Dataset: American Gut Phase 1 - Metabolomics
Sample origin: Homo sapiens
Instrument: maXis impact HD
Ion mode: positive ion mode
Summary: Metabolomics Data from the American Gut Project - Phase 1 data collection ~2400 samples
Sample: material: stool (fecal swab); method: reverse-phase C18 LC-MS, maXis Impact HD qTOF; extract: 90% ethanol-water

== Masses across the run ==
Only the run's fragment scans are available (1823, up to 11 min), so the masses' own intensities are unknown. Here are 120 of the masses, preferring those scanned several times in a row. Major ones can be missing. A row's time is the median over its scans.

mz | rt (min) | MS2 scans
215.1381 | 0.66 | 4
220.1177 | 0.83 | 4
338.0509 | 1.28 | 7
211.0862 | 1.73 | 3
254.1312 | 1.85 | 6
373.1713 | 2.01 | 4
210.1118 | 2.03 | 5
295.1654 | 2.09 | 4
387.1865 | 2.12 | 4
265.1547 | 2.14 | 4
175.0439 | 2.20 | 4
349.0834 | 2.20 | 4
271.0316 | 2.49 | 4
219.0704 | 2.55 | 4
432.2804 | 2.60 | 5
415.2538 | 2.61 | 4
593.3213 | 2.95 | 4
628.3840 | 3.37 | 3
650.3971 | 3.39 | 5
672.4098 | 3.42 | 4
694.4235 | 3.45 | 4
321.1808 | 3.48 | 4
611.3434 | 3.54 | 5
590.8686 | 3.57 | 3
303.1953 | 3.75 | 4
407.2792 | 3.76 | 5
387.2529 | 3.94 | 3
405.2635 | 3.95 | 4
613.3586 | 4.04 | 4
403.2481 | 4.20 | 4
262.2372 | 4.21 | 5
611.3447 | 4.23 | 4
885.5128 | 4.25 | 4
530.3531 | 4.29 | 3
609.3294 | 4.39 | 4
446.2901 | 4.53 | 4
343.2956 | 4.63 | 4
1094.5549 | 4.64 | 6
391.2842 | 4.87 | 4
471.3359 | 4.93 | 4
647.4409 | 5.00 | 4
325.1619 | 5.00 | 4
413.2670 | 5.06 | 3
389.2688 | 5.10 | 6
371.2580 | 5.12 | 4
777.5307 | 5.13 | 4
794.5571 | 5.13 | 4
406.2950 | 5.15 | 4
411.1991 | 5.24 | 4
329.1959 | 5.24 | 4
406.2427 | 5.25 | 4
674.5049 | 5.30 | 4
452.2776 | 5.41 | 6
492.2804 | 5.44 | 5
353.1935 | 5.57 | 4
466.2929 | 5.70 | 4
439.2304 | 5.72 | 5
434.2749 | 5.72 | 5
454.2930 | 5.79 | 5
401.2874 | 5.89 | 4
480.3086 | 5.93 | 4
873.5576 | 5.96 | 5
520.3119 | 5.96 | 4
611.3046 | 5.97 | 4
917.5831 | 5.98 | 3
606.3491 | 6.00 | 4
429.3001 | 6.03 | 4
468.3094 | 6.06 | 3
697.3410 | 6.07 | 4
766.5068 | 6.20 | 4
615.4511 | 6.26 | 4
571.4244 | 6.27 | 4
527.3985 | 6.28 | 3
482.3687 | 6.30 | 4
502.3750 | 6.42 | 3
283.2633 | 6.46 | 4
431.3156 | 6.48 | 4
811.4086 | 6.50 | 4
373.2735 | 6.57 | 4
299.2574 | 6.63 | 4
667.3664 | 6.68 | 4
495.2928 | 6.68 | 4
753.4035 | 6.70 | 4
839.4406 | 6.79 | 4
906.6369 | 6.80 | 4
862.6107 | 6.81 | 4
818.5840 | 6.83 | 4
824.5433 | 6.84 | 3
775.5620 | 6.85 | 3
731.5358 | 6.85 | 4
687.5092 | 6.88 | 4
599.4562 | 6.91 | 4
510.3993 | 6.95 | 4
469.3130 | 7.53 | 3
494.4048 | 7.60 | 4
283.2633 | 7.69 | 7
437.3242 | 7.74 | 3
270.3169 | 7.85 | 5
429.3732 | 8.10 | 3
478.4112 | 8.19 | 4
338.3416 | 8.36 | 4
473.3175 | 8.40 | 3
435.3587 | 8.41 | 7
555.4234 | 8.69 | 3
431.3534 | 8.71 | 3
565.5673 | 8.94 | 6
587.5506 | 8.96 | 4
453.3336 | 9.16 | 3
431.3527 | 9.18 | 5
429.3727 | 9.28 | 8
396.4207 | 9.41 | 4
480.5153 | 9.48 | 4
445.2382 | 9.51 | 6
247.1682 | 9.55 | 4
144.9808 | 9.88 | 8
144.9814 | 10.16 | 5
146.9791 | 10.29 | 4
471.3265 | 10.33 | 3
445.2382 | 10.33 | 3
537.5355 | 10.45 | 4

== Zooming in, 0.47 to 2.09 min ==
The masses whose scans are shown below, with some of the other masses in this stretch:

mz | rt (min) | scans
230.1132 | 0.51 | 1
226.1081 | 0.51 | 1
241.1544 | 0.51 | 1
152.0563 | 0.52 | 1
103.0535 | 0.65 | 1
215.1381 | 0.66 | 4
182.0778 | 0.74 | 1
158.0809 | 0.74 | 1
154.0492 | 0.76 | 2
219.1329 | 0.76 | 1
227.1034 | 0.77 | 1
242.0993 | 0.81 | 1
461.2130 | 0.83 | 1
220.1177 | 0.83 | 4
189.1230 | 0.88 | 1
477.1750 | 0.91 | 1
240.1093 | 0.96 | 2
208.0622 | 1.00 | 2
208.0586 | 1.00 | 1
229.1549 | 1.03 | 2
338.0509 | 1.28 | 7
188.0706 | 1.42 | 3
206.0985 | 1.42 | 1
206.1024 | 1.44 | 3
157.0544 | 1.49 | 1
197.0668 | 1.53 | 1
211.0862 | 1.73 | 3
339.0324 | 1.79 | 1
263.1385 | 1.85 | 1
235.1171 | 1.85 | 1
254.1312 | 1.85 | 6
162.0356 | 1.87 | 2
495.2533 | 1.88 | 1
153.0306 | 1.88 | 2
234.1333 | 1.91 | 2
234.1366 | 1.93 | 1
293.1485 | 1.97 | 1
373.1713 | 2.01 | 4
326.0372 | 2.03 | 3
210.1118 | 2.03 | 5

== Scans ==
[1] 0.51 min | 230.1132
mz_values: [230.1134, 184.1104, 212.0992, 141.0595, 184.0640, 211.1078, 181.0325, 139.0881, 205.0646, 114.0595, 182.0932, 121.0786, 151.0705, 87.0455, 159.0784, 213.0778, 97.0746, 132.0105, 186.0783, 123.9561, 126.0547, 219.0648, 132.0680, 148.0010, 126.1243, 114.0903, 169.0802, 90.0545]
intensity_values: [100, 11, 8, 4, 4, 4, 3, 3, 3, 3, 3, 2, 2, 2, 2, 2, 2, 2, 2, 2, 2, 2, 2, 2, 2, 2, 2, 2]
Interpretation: Best ion formula, uncertain: C9H16N3O4+. This spectrum alone may not be enough to confirm it.

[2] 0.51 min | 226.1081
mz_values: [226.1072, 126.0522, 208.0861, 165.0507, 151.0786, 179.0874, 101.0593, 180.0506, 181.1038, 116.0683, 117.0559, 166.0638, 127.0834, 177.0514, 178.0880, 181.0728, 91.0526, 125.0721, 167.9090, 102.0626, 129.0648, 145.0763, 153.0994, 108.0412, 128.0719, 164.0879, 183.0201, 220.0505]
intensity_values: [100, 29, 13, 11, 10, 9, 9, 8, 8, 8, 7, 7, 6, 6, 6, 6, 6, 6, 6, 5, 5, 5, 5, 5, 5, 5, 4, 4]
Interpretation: The ion is C11H16NO4+. This scan alone may not settle the call.

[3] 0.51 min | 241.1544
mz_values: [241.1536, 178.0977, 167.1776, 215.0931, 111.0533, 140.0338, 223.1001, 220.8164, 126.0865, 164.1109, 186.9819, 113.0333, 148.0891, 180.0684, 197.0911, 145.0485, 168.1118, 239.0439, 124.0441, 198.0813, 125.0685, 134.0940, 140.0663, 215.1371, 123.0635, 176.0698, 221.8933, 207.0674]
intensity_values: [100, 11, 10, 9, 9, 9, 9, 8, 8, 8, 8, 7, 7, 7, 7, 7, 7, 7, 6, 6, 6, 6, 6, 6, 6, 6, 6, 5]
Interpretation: Best ion formula, uncertain: C12H21N2O3+.

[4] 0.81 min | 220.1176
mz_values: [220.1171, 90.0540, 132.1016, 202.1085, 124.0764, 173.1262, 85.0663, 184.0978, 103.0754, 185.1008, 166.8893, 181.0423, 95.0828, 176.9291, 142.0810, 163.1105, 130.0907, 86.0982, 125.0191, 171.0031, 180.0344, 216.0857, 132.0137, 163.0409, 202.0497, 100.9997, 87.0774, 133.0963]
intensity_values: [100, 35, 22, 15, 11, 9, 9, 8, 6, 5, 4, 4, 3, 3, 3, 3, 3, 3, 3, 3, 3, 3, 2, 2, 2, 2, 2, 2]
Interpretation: C9H18NO5+; most likely C9H17NO5 as [M+H]+. No structure assigned.

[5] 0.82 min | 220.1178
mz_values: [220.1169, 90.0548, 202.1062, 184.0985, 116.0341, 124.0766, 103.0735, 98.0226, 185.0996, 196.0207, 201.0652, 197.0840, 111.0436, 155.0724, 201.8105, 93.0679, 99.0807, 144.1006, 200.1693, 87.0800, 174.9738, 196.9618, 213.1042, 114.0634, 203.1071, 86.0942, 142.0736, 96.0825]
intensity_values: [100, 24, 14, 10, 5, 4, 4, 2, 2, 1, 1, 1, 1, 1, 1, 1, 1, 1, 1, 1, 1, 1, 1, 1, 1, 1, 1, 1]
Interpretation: [M+H]+ of C9H17NO5, probably pantothenic acid, CC(C)(CO)C(O)C(=O)NCCC(=O)O. Likely class: Organooxygen compounds. This scan alone may not settle the call.
Fragment ions:
90.0548 = C3H8NO2+ (loss of C6H10O3)
98.0226 = C4H4NO2+
111.0436 = C6H7O2+
116.0341 = C4H6NO3+ (piece *C(=O)NCCC(=O)O)
202.1062 = C9H16NO4+ (loss of H2O)
220.1169 = precursor
Possible structures for C9H17NO5 [M+H]+ (probability):
pantothenic acid, CC(C)(CO)C(O)C(=O)NCCC(=O)O, p=0.86
something else, p=0.14

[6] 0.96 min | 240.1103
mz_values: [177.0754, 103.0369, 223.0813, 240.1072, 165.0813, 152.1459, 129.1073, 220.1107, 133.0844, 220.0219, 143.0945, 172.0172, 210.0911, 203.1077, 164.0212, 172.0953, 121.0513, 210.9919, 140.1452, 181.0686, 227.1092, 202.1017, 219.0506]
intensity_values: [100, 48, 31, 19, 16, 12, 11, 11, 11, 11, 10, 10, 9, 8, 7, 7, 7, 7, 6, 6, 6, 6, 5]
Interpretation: Unassigned.

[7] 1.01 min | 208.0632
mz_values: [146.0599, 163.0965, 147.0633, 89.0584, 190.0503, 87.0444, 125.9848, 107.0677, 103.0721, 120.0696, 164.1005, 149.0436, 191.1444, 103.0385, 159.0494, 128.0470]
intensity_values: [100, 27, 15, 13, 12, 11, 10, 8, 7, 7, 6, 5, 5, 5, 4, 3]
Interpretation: Fragments with one fitting formula: 89.0584 C4H9O2+, 87.0444 C4H7O2+.

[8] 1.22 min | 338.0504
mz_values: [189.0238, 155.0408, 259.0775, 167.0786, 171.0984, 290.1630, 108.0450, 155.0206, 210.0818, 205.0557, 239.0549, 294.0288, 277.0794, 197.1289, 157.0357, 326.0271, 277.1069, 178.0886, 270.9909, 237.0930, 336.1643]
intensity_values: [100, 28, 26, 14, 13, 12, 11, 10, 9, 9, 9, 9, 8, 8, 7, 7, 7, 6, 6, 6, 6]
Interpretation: The ion is C8H16N7O2S3+.

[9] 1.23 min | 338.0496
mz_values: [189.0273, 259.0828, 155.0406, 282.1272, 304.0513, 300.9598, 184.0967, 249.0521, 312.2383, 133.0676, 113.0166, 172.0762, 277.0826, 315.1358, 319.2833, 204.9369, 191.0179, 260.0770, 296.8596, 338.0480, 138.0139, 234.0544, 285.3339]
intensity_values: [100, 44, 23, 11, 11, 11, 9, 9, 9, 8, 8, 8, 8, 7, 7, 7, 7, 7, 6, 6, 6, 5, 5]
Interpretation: [M+H]+ of C8H15N7O2S3, probably famotidine, NC(N)=Nc1nc(CSCCC(N)=NS(N)(=O)=O)cs1. Likely class: Azoles.
Fragment ions:
113.0166 = C4H5N2S+
234.0544 = C8H8N7S+
259.0828 = C7H13N7O2S+•
338.0480 = precursor
Possible structures for C8H15N7O2S3 [M+H]+ (probability):
famotidine, NC(N)=Nc1nc(CSCCC(N)=NS(N)(=O)=O)cs1, p=0.89
something else, p=0.11

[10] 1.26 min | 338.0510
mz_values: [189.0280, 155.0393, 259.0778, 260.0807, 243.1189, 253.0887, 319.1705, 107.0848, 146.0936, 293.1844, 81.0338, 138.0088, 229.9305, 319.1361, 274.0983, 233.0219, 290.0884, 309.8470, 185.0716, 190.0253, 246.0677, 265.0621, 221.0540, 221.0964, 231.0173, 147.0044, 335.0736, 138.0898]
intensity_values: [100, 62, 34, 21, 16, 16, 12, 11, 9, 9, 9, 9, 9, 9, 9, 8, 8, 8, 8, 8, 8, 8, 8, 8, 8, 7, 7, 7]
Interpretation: Tentatively famotidine, NC(N)=Nc1nc(CSCCC(N)=NS(N)(=O)=O)cs1 (C8H15N7O2S3, [M+H]+). Likely class: Azoles.
Fragment ions:
147.0044 = C4H7N2S2+ (loss of C4H9N5O2S)
259.0778 = C8H15N6S2+ (loss of HNO2S)
Possible structures for C8H15N7O2S3 [M+H]+ (probability):
famotidine, NC(N)=Nc1nc(CSCCC(N)=NS(N)(=O)=O)cs1, p=0.58
something else, p=0.42

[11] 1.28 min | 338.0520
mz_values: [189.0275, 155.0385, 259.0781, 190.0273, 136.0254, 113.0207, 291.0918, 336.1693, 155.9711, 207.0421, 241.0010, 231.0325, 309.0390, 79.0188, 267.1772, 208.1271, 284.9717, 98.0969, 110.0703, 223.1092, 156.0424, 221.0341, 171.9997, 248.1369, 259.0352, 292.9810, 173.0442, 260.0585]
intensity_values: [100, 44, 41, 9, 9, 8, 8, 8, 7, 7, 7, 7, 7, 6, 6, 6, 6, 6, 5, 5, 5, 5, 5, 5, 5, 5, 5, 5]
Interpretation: Tentatively famotidine, NC(N)=Nc1nc(CSCCC(N)=NS(N)(=O)=O)cs1 (C8H15N7O2S3, [M+H]+). Likely class: Azoles.
Fragment ions:
110.0703 = C5H8N3+
155.0385 = C5H7N4S+ (loss of C3H9N3O2S2)
171.9997 = C5H6N3S2+ (loss of C3H10N4O2S)
259.0781 = C8H15N6S2+ (loss of HNO2S)
Possible structures for C8H15N7O2S3 [M+H]+ (probability):
famotidine, NC(N)=Nc1nc(CSCCC(N)=NS(N)(=O)=O)cs1, p=0.58
NOS(=O)N=C(N)CCSCc1csc(N=C(N)N)n1, p=0.04
something else, p=0.38

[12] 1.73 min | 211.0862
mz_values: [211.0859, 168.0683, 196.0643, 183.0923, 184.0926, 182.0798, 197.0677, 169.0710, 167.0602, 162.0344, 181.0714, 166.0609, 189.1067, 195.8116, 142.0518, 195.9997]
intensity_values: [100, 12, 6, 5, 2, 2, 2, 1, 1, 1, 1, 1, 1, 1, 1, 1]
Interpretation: The ion is C13H11N2O+. This scan alone may not settle the call.

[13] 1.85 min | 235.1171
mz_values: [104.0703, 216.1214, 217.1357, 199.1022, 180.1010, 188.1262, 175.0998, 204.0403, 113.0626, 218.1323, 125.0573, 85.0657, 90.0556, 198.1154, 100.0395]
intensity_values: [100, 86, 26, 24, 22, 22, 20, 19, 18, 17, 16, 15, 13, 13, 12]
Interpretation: Fragments with one fitting formula: 104.0703 C4H10NO2+, 100.0395 C4H6NO2+, 90.0556 C3H8NO2+.

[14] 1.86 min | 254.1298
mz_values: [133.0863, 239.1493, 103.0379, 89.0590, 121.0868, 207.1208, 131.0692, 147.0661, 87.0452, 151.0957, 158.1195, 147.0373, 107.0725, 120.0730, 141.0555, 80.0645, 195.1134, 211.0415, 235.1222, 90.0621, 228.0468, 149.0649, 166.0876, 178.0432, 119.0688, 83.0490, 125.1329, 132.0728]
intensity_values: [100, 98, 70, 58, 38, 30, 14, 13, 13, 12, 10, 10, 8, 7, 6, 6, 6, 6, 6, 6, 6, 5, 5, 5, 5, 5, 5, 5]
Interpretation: No annotation.

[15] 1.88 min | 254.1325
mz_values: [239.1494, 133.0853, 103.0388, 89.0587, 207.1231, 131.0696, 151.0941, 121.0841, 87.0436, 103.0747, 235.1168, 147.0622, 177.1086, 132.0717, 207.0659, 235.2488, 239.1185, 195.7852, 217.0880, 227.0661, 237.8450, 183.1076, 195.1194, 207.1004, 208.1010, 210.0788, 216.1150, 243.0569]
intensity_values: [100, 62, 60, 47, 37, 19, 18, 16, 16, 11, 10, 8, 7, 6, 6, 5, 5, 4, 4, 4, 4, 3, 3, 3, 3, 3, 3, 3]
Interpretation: Fragments with one fitting formula: 89.0587 C4H9O2+, 87.0436 C4H7O2+.

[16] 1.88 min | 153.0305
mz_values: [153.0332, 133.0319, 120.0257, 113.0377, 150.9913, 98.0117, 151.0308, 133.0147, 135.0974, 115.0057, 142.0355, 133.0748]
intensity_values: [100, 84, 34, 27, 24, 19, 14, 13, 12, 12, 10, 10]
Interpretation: Fragments with one fitting formula: 113.0377 C9H5+.

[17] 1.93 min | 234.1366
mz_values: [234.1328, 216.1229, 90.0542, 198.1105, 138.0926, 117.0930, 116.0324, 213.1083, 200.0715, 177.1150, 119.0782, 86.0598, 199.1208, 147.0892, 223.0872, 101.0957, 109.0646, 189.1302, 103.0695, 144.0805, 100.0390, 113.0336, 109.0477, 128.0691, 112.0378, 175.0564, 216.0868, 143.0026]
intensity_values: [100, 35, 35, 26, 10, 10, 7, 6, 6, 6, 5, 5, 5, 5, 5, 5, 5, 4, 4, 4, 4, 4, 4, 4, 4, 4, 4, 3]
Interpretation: Fragments with one fitting formula: 86.0598 C4H8NO+.

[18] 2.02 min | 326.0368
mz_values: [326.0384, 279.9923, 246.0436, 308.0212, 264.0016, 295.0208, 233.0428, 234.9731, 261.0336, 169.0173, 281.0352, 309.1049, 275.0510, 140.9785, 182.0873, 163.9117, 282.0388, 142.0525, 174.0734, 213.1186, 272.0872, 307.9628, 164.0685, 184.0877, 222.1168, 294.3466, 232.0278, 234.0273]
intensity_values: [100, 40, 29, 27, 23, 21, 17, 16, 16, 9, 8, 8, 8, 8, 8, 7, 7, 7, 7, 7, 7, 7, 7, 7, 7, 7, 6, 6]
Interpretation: Best ion formula, uncertain: C11H12N5O3S2+. This scan alone may not settle the call.

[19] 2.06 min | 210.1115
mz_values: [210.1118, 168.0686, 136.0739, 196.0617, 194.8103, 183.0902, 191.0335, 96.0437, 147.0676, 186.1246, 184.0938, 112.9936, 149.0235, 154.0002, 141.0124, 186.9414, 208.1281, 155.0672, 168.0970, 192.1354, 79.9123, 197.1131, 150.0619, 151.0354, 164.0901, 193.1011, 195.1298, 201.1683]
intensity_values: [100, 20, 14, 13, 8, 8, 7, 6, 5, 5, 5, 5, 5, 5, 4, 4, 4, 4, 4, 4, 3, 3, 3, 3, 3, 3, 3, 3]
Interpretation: Best ion formula, uncertain: C11H16NO3+. This scan alone may not settle the call.

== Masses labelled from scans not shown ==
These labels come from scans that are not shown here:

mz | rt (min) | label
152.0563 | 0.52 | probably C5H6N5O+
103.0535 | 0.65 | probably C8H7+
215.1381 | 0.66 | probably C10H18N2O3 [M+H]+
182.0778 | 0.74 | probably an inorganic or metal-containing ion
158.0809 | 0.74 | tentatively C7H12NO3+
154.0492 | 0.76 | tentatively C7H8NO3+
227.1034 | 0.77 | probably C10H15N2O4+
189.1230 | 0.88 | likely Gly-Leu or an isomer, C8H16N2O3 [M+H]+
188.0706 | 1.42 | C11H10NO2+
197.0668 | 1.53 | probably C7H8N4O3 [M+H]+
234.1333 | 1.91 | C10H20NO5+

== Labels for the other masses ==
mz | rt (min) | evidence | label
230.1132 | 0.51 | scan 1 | tentatively C9H16N3O4+
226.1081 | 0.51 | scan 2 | probably C11H16NO4+
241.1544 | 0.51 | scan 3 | tentatively C12H21N2O3+
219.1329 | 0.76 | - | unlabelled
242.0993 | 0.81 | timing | probably [M+Na]+ of the molecule that gives 220.1177 (likely pantothenic acid)
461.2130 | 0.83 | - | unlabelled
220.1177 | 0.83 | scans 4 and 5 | likely pantothenic acid, C9H17NO5 [M+H]+
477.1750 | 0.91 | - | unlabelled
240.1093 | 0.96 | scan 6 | unlabelled
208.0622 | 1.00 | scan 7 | unlabelled
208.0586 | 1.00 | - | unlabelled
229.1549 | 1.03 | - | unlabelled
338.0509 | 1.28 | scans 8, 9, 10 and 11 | likely famotidine, C8H15N7O2S3 [M+H]+
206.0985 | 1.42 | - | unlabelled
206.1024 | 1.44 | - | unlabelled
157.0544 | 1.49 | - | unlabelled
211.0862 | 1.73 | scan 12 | probably C13H11N2O+
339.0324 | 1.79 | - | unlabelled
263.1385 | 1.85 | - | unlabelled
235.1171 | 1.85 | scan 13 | unlabelled
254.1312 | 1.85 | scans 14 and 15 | unlabelled
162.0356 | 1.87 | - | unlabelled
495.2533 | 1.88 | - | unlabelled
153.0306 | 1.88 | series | likely a PEG-type polymer or detergent, one of a series with steps of C2H4O
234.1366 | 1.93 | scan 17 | unlabelled
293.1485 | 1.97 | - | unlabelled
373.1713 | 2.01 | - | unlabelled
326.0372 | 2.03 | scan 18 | tentatively C11H12N5O3S2+
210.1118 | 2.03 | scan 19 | tentatively C11H16NO3+

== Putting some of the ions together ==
- At 0.83 min, 2 masses probably come from one molecule, likely pantothenic acid (C9H17NO5): 220.1177 [M+H]+ and 242.0993 [M+Na]+.